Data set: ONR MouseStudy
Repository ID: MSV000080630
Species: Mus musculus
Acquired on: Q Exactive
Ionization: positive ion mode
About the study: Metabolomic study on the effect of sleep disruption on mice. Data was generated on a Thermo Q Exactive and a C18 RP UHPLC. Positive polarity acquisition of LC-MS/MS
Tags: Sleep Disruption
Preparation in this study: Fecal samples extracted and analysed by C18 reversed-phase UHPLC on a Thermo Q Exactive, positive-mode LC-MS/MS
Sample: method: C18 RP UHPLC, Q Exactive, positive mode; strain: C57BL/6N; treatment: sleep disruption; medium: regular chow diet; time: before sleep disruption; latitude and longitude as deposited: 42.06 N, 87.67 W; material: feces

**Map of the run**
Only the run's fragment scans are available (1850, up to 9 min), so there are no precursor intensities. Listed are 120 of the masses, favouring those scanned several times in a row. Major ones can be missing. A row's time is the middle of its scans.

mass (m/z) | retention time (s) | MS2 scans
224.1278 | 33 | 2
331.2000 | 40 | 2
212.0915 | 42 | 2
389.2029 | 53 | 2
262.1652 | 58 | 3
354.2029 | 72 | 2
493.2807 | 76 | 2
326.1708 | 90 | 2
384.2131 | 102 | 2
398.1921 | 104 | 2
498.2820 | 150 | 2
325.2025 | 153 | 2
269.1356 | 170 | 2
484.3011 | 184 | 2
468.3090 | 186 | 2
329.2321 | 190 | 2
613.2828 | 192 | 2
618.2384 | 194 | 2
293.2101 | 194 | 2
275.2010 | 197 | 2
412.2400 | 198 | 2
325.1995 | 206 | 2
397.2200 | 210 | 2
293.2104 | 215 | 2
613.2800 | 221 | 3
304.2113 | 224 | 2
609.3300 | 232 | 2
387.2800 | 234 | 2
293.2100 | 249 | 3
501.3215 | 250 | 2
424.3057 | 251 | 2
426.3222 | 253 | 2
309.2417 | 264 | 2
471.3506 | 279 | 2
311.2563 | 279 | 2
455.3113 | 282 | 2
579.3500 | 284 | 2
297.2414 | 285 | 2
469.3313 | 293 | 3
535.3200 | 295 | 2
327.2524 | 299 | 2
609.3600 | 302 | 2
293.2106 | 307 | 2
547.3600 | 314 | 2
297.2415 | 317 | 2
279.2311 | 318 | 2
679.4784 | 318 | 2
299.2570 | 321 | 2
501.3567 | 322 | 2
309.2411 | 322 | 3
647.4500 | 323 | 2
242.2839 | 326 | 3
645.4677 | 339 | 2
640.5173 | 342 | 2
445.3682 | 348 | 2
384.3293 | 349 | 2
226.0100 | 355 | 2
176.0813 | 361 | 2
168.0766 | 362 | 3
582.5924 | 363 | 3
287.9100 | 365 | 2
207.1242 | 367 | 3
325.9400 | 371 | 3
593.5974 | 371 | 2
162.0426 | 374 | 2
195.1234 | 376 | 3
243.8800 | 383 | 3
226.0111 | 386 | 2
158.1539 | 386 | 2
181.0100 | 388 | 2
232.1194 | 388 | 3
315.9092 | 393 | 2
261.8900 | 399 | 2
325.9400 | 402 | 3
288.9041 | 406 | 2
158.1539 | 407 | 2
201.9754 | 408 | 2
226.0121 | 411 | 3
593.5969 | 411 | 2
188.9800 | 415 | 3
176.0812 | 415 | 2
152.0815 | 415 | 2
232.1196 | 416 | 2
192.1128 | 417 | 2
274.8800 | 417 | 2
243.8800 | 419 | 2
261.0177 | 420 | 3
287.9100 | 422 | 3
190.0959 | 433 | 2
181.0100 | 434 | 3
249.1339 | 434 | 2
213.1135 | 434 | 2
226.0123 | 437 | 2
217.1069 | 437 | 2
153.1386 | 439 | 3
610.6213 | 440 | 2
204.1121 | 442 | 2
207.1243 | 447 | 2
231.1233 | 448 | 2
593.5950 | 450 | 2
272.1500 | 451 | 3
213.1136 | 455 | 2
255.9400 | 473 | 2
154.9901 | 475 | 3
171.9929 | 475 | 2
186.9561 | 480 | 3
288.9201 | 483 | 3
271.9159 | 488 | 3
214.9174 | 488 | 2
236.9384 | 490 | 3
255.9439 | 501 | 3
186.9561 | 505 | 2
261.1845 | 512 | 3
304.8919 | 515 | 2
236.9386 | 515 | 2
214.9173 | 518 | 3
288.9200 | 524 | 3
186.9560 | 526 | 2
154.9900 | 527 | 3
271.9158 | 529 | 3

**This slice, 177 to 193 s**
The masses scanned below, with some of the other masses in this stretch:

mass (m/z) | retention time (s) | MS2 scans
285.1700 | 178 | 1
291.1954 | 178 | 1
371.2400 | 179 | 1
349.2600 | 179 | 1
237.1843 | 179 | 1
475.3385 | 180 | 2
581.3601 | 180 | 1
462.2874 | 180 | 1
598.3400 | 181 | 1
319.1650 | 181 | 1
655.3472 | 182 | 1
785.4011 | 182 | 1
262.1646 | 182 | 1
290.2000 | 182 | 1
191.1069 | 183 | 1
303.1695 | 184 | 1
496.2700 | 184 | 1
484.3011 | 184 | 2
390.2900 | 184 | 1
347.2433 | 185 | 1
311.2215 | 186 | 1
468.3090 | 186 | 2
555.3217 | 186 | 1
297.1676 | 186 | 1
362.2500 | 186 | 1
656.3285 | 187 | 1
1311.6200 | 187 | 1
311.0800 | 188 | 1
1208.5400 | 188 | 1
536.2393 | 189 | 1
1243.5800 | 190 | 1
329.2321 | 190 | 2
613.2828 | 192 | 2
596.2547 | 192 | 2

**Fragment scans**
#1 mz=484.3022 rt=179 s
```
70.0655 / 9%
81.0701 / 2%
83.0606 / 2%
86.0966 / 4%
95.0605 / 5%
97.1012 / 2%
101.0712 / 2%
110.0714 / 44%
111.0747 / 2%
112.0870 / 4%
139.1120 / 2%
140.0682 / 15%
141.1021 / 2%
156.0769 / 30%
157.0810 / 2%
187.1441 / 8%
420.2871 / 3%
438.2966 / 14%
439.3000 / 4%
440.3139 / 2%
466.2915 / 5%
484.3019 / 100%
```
Ion formula probably C24H42N3O7+. Confidence 0.73. Likely class: Carboxylic acids and derivatives. This scan alone may not settle the call.
Peaks: 70.0655 C4H8N+; 81.0701 C6H9+; 83.0606 C4H7N2+; 86.0966 C5H12N+; 95.0605 C5H7N2+; 97.1012 C7H13+; 101.0712 C4H9N2O+; 110.0714 C5H8N3+; 112.0870 C5H10N3+; 139.1120 C9H15O+; 141.1021 C7H13N2O+; 156.0769 C6H10N3O2+; 187.1441 C9H19N2O2+; 420.2871 C23H38N3O4+ loss of CH2O2 + H2O; 438.2966 C23H40N3O5+ loss of CH2O2; 440.3139 C23H42N3O5+ loss of CO2; 466.2915 C24H40N3O6+ loss of H2O; 484.3019 precursor

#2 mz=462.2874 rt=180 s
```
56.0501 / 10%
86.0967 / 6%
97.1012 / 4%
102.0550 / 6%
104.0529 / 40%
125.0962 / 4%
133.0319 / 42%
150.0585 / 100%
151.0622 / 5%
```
Ion formula probably C23H44NO6S+. Confidence 0.72.
Peaks: 56.0501 C3H6N+; 86.0967 C5H12N+; 97.1012 C7H13+; 102.0550 C4H8NO2+; 104.0529 C4H10NS+; 125.0962 C8H13O+; 133.0319 C5H9O2S+; 150.0585 C5H12NO2S+

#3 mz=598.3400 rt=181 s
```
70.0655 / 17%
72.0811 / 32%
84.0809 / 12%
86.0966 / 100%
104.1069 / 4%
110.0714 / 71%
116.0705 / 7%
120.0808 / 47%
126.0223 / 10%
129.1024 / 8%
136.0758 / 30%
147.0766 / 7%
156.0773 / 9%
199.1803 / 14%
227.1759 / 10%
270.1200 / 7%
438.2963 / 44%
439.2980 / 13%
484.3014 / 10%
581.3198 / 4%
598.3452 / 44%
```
Fragments with one fitting formula: 120.0808 C8H10N+, 116.0705 C5H10NO2+, 86.0966 C5H12N+, 84.0809 C5H10N+, 72.0811 C4H10N+, 70.0655 C4H8N+. Possible markers: 120.0808 (phenylalanine immonium), 86.0966 (leucine or isoleucine immonium), 70.0655 (proline immonium). Formula: undetermined. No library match.

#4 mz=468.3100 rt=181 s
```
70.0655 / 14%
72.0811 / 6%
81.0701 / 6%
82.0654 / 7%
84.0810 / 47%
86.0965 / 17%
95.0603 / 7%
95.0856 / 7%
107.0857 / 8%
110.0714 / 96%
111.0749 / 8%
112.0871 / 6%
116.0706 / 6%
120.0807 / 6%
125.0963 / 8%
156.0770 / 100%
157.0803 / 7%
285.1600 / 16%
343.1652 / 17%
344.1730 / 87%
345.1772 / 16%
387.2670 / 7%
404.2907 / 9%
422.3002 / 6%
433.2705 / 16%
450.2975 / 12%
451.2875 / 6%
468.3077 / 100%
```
Ion formula probably C24H42N3O6+. This scan alone may not settle the call. Confidence 0.60.
Peaks: 70.0655 C4H8N+; 72.0811 C4H10N+; 81.0701 C6H9+; 82.0654 C5H8N+; 84.0810 C5H10N+; 86.0965 C5H12N+; 95.0603 C5H7N2+; 95.0856 C7H11+; 107.0857 C8H11+; 110.0714 C5H8N3+; 112.0871 C5H10N3+; 116.0706 C5H10NO2+; 120.0807 C8H10N+; 125.0963 C8H13O+; 156.0770 C6H10N3O2+; 387.2670 C23H35N2O3+; 404.2907 C23H38N3O3+ loss of CH2O2 + H2O; 422.3002 C23H40N3O4+ loss of CH2O2; 433.2705 C24H37N2O5+ loss of H2O + NH3; 450.2975 C24H40N3O5+ loss of H2O; 468.3077 precursor

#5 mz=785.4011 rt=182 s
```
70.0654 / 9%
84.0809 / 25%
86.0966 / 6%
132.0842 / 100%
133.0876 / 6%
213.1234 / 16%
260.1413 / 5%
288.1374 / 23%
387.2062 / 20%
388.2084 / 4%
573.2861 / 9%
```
Likely formula C38H56N8O8S ([M+H]+, ion C38H57N8O8S+). Confidence 0.78.
Chance of each structure for C38H56N8O8S [M+H]+: CSCCC(C(=O)NC(CCC(N)=O)C(=O)NC(C(=O)NC(Cc1c[nH]c2ccccc12)C(=O)N1CCCC1C(=O)N1CCCC1C(=O)O)C(C)C)N(C)C (in silico), p=0.10; something else, p=0.90
Peaks: 70.0654 C4H8N+; 84.0809 C5H10N+; 86.0966 C5H12N+; 132.0842 C6H14NS+

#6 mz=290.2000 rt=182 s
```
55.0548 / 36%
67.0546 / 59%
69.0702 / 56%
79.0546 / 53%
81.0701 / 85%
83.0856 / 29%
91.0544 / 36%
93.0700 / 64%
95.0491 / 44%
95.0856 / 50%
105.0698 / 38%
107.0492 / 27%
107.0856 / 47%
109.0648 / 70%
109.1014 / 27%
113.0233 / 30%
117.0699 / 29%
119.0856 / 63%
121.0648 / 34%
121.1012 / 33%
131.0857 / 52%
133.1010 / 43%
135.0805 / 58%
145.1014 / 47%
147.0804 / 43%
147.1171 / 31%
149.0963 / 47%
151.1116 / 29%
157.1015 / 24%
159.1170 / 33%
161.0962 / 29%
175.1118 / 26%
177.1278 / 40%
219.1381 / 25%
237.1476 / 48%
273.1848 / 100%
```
Fragments with one fitting formula: 109.1014 C8H13+, 95.0856 C7H11+, 83.0856 C6H11+, 81.0701 C6H9+, 79.0546 C6H7+, 69.0702 C5H9+, 67.0546 C5H7+, 55.0548 C4H7+. Formula: undetermined. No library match.

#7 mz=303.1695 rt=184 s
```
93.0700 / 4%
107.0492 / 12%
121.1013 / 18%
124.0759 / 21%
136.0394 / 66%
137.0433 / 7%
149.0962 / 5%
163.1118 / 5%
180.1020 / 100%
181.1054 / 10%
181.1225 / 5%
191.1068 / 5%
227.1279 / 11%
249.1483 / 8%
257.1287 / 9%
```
Likely formula C17H22N2O3 ([M+H]+, ion C17H23N2O3+). This scan alone may not settle the call. Confidence 0.83.
Peaks: 93.0700 C7H9+; 107.0492 C7H7O+; 124.0759 C7H10NO+; 136.0394 C7H6NO2+; 149.0962 C10H13O+; 163.1118 C11H15O+; 180.1020 C10H14NO2+; 181.1225 C11H17O2+; 191.1068 C12H15O2+; 249.1483 C15H21O3+ loss of C2H2N2; 257.1287 C15H17N2O2+ loss of C2H6O

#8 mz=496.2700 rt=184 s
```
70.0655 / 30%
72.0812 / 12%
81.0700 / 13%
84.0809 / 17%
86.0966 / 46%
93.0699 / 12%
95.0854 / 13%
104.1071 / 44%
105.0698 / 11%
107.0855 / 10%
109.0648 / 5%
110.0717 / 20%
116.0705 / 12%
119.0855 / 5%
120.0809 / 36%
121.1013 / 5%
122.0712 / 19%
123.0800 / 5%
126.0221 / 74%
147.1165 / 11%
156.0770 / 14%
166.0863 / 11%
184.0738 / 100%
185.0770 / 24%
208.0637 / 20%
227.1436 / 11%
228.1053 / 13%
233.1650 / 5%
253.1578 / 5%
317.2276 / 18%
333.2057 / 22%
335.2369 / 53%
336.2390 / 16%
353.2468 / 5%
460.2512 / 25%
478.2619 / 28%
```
Neutral losses: H2O to 478.2619, 2 H2O to 460.2512. Fragments with one fitting formula: 147.1165 C11H15+, 120.0809 C8H10N+, 119.0855 C9H11+, 116.0705 C5H10NO2+, 107.0855 C8H11+, 105.0698 C8H9+, 104.1071 C5H14NO+, 95.0854 C7H11+, 93.0699 C7H9+, 86.0966 C5H12N+, 84.0809 C5H10N+, 81.0700 C6H9+, 72.0812 C4H10N+, 70.0655 C4H8N+. Possible markers: 120.0809 (phenylalanine immonium), 104.1071 (choline), 84.0809 (lysine or pipecolate immonium). Tentative formulas, best first: C24H43NNaO6S+ 0.10. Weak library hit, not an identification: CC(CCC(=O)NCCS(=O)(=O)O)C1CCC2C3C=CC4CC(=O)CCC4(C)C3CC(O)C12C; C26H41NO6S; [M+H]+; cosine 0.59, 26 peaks.

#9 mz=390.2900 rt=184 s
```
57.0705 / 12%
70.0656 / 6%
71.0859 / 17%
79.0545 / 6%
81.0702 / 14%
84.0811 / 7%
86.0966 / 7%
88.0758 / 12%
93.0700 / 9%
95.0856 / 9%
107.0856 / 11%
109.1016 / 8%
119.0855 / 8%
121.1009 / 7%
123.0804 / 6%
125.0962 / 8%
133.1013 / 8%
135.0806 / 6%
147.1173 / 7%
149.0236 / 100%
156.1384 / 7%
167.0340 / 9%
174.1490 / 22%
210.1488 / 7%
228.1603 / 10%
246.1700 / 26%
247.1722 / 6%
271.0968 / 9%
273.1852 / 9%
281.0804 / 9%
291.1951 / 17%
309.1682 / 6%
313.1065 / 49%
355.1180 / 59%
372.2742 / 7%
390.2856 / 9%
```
Fragments with one fitting formula: 147.1173 C11H15+, 119.0855 C9H11+, 109.1016 C8H13+, 107.0856 C8H11+, 95.0856 C7H11+, 93.0700 C7H9+, 88.0758 C4H10NO+, 86.0966 C5H12N+, 84.0811 C5H10N+, 81.0702 C6H9+, 79.0545 C6H7+, 71.0859 C5H11+, 70.0656 C4H8N+, 57.0705 C4H9+. Formula: undetermined. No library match.

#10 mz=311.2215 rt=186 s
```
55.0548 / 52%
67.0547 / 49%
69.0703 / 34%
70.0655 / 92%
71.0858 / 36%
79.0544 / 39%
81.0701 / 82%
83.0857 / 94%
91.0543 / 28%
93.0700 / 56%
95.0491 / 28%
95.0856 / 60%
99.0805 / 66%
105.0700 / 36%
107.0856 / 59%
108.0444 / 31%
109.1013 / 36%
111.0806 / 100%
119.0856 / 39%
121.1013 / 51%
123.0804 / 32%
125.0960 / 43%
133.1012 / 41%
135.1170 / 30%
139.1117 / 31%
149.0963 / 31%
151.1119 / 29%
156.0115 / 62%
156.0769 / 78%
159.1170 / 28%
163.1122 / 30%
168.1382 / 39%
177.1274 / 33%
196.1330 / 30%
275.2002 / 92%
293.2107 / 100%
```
Neutral losses: H2O to 293.2107, 2 H2O to 275.2002. Fragments with one fitting formula: 135.1170 C10H15+, 119.0856 C9H11+, 109.1013 C8H13+, 107.0856 C8H11+, 105.0700 C8H9+, 95.0856 C7H11+, 93.0700 C7H9+, 91.0543 C7H7+, 83.0857 C6H11+, 81.0701 C6H9+, 79.0544 C6H7+, 71.0858 C5H11+, 70.0655 C4H8N+, 69.0703 C5H9+, 67.0547 C5H7+, 55.0548 C4H7+. Possible markers: 91.0543 (benzyl or tropylium), 70.0655 (proline immonium). Formula: undetermined. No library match.

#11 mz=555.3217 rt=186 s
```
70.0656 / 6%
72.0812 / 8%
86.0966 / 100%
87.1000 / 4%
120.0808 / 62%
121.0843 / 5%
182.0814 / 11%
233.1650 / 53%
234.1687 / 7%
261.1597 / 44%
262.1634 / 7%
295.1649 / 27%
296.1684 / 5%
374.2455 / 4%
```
Fragments with one fitting formula: 120.0808 C8H10N+, 86.0966 C5H12N+, 72.0812 C4H10N+, 70.0656 C4H8N+. Possible markers: 120.0808 (phenylalanine immonium), 86.0966 (leucine or isoleucine immonium). Formula: undetermined. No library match.

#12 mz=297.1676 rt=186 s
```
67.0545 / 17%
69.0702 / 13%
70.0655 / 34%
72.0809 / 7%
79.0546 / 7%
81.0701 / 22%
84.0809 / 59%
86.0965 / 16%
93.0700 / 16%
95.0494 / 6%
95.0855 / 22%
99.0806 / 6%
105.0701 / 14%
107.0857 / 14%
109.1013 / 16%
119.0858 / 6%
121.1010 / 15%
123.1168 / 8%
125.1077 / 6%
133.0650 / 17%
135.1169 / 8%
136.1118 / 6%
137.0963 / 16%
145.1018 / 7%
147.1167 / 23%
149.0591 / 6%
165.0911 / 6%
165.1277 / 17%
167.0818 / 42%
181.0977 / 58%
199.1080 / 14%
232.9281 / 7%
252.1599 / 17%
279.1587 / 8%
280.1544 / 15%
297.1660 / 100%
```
Neutral losses: H2O to 279.1587. Tentative formulas, best first: C12H21N6O3+ 0.56. The first would be C12H20N6O3 as [M+H]+. If C12H21N6O3+: fragments: 279.1587 C12H19N6O2+, 199.1080 C9H15N2O3+, 181.0977 C9H13N2O2+, 167.0818 C8H11N2O2+, 136.1118 C9H14N+, 125.1077 C7H13N2+, 109.1013 C8H13+, 107.0857 C8H11+, 105.0701 C8H9+, 99.0806 C6H11O+, 95.0855 C7H11+, 95.0494 C6H7O+, 93.0700 C7H9+, 86.0965 C5H12N+, 84.0809 C5H10N+, 81.0701 C6H9+, 79.0546 C6H7+, 72.0809 C4H10N+, 70.0655 C4H8N+, 69.0702 C5H9+, 67.0545 C5H7+. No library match.

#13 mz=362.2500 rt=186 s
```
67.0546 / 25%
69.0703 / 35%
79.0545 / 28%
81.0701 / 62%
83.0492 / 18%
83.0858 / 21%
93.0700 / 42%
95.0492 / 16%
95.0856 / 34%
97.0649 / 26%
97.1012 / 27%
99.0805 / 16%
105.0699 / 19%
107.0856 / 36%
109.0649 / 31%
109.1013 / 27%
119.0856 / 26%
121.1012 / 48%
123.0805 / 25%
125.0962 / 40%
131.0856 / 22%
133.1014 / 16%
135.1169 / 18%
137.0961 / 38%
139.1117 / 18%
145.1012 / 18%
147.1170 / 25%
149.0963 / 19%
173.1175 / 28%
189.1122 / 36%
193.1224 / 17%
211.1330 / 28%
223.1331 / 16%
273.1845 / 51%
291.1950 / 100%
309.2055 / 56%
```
Fragments with one fitting formula: 147.1170 C11H15+, 145.1012 C11H13+, 135.1169 C10H15+, 131.0856 C10H11+, 119.0856 C9H11+, 109.1013 C8H13+, 107.0856 C8H11+, 105.0699 C8H9+, 97.1012 C7H13+, 95.0856 C7H11+, 93.0700 C7H9+, 83.0858 C6H11+, 81.0701 C6H9+, 79.0545 C6H7+, 69.0703 C5H9+, 67.0546 C5H7+. Formula: undetermined. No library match.

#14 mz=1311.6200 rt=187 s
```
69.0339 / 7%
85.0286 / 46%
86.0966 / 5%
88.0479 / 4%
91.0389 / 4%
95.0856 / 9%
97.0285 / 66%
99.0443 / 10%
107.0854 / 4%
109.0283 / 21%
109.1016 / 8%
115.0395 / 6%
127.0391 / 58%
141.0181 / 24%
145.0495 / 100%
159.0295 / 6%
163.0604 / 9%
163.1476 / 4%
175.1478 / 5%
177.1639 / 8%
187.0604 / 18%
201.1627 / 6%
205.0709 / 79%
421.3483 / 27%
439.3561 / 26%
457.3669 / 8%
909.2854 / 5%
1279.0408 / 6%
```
Likely formula C61H98O30 ([M+H]+, ion C61H99O30+). Confidence 0.90.
Peaks: 69.0339 C4H5O+; 85.0286 C4H5O2+; 91.0389 C3H7O3+; 95.0856 C7H11+; 97.0285 C5H5O2+; 99.0443 C5H7O2+; 107.0854 C8H11+; 109.0283 C6H5O2+; 109.1016 C8H13+; 115.0395 C5H7O3+; 127.0391 C6H7O3+; 141.0181 C6H5O4+; 145.0495 C6H9O4+; 159.0295 C6H7O5+; 163.0604 C6H11O5+; 163.1476 C12H19+; 175.1478 C13H19+; 177.1639 C13H21+; 187.0604 C8H11O5+; 201.1627 C15H21+; 205.0709 C8H13O6+; 421.3483 C30H45O+; 439.3561 C30H47O2+; 457.3669 C30H49O3+; 909.2854 C38H53O25+

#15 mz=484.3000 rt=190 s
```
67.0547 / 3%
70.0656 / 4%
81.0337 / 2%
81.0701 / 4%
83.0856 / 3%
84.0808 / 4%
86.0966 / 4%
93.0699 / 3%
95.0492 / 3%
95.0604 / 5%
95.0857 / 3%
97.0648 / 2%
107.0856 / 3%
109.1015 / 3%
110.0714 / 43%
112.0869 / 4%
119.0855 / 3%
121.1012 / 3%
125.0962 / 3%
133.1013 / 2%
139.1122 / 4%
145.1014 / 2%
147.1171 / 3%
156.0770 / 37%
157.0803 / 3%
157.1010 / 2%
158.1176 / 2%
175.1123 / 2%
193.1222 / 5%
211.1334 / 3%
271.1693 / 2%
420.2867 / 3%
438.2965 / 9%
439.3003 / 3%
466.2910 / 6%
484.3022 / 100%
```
Ion formula probably C24H42N3O7+. This scan alone may not settle the call. Confidence 0.73.
Peaks: 67.0547 C5H7+; 70.0656 C4H8N+; 81.0337 C5H5O+; 81.0701 C6H9+; 83.0856 C6H11+; 84.0808 C5H10N+; 86.0966 C5H12N+; 93.0699 C7H9+; 95.0492 C6H7O+; 95.0604 C5H7N2+; 95.0857 C7H11+; 97.0648 C6H9O+; 107.0856 C8H11+; 109.1015 C8H13+; 110.0714 C5H8N3+; 112.0869 C5H10N3+; 119.0855 C9H11+; 125.0962 C8H13O+; 139.1122 C9H15O+; 145.1014 C11H13+; 147.1171 C11H15+; 156.0770 C6H10N3O2+; 157.1010 C12H13+; 158.1176 C8H16NO2+; 175.1123 C12H15O+; 193.1222 C12H17O2+; 211.1334 C12H19O3+; 420.2867 C23H38N3O4+ loss of CH2O2 + H2O; 438.2965 C23H40N3O5+ loss of CH2O2; 466.2910 C24H40N3O6+ loss of H2O; 484.3022 precursor

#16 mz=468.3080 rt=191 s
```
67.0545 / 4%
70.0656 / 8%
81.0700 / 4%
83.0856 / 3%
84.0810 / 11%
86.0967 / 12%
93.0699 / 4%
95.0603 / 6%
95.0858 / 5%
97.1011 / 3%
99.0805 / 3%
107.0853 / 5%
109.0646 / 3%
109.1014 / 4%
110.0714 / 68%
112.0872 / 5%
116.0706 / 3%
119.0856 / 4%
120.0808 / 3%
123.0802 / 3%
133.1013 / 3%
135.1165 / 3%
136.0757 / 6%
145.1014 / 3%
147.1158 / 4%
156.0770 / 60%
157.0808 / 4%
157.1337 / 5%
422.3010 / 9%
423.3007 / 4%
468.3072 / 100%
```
Ion formula probably C24H42N3O6+. This ion alone may not settle the call. Confidence 0.82.
Peaks: 67.0545 C5H7+; 70.0656 C4H8N+; 81.0700 C6H9+; 83.0856 C6H11+; 84.0810 C5H10N+; 86.0967 C5H12N+; 93.0699 C7H9+; 95.0603 C5H7N2+; 95.0858 C7H11+; 97.1011 C7H13+; 99.0805 C6H11O+; 107.0853 C8H11+; 109.0646 C7H9O+; 109.1014 C8H13+; 110.0714 C5H8N3+; 112.0872 C5H10N3+; 116.0706 C5H10NO2+; 119.0856 C9H11+; 120.0808 C8H10N+; 123.0802 C8H11O+; 135.1165 C10H15+; 136.0757 C8H10NO+; 145.1014 C11H13+; 147.1158 C11H15+; 156.0770 C6H10N3O2+; 157.1337 C8H17N2O+; 422.3010 C23H40N3O4+ loss of CH2O2; 468.3072 precursor

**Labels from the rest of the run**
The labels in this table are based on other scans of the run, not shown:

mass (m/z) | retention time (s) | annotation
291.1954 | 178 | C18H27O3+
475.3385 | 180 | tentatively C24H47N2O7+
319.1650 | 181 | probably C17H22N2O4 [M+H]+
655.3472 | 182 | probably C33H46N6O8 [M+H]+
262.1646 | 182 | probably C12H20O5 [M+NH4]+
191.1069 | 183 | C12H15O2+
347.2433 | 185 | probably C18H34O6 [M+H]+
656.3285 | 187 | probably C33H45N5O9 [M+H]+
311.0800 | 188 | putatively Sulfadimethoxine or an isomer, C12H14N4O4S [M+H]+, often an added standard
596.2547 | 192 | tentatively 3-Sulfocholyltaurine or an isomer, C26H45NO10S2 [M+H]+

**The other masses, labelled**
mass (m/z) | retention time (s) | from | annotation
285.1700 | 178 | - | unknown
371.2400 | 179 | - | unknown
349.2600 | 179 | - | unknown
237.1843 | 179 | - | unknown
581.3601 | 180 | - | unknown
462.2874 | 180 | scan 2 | tentatively C23H44NO6S+
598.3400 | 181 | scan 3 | unknown
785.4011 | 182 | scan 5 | probably C38H56N8O8S [M+H]+
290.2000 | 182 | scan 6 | unknown
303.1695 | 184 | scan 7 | probably C17H22N2O3 [M+H]+
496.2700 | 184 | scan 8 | unknown
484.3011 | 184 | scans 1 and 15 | tentatively C24H42N3O7+
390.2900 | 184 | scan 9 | unknown
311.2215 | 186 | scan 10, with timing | probably [M+H-2H2O]+ of the molecule that gives 347.2433 (C18H34O6)
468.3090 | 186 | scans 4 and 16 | tentatively C24H42N3O6+
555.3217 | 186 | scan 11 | unknown
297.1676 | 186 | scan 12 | unknown
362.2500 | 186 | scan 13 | unknown
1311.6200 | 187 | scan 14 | probably C61H98O30 [M+H]+
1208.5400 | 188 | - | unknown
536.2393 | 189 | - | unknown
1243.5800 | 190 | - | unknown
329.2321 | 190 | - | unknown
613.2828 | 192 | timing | probably [M+NH4]+ of the molecule that gives 596.2547 (tentatively 3-Sulfocholyltaurine or an isomer)

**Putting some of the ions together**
- At 185 s, 2 masses probably come from one molecule, C18H34O6: 347.2433 [M+H]+ and 311.2215 [M+H-2H2O]+.
- At 192 s, 2 masses probably come from one molecule, tentatively 3-Sulfocholyltaurine or an isomer (C26H45NO10S2): 596.2547 [M+H]+ and 613.2828 [M+NH4]+.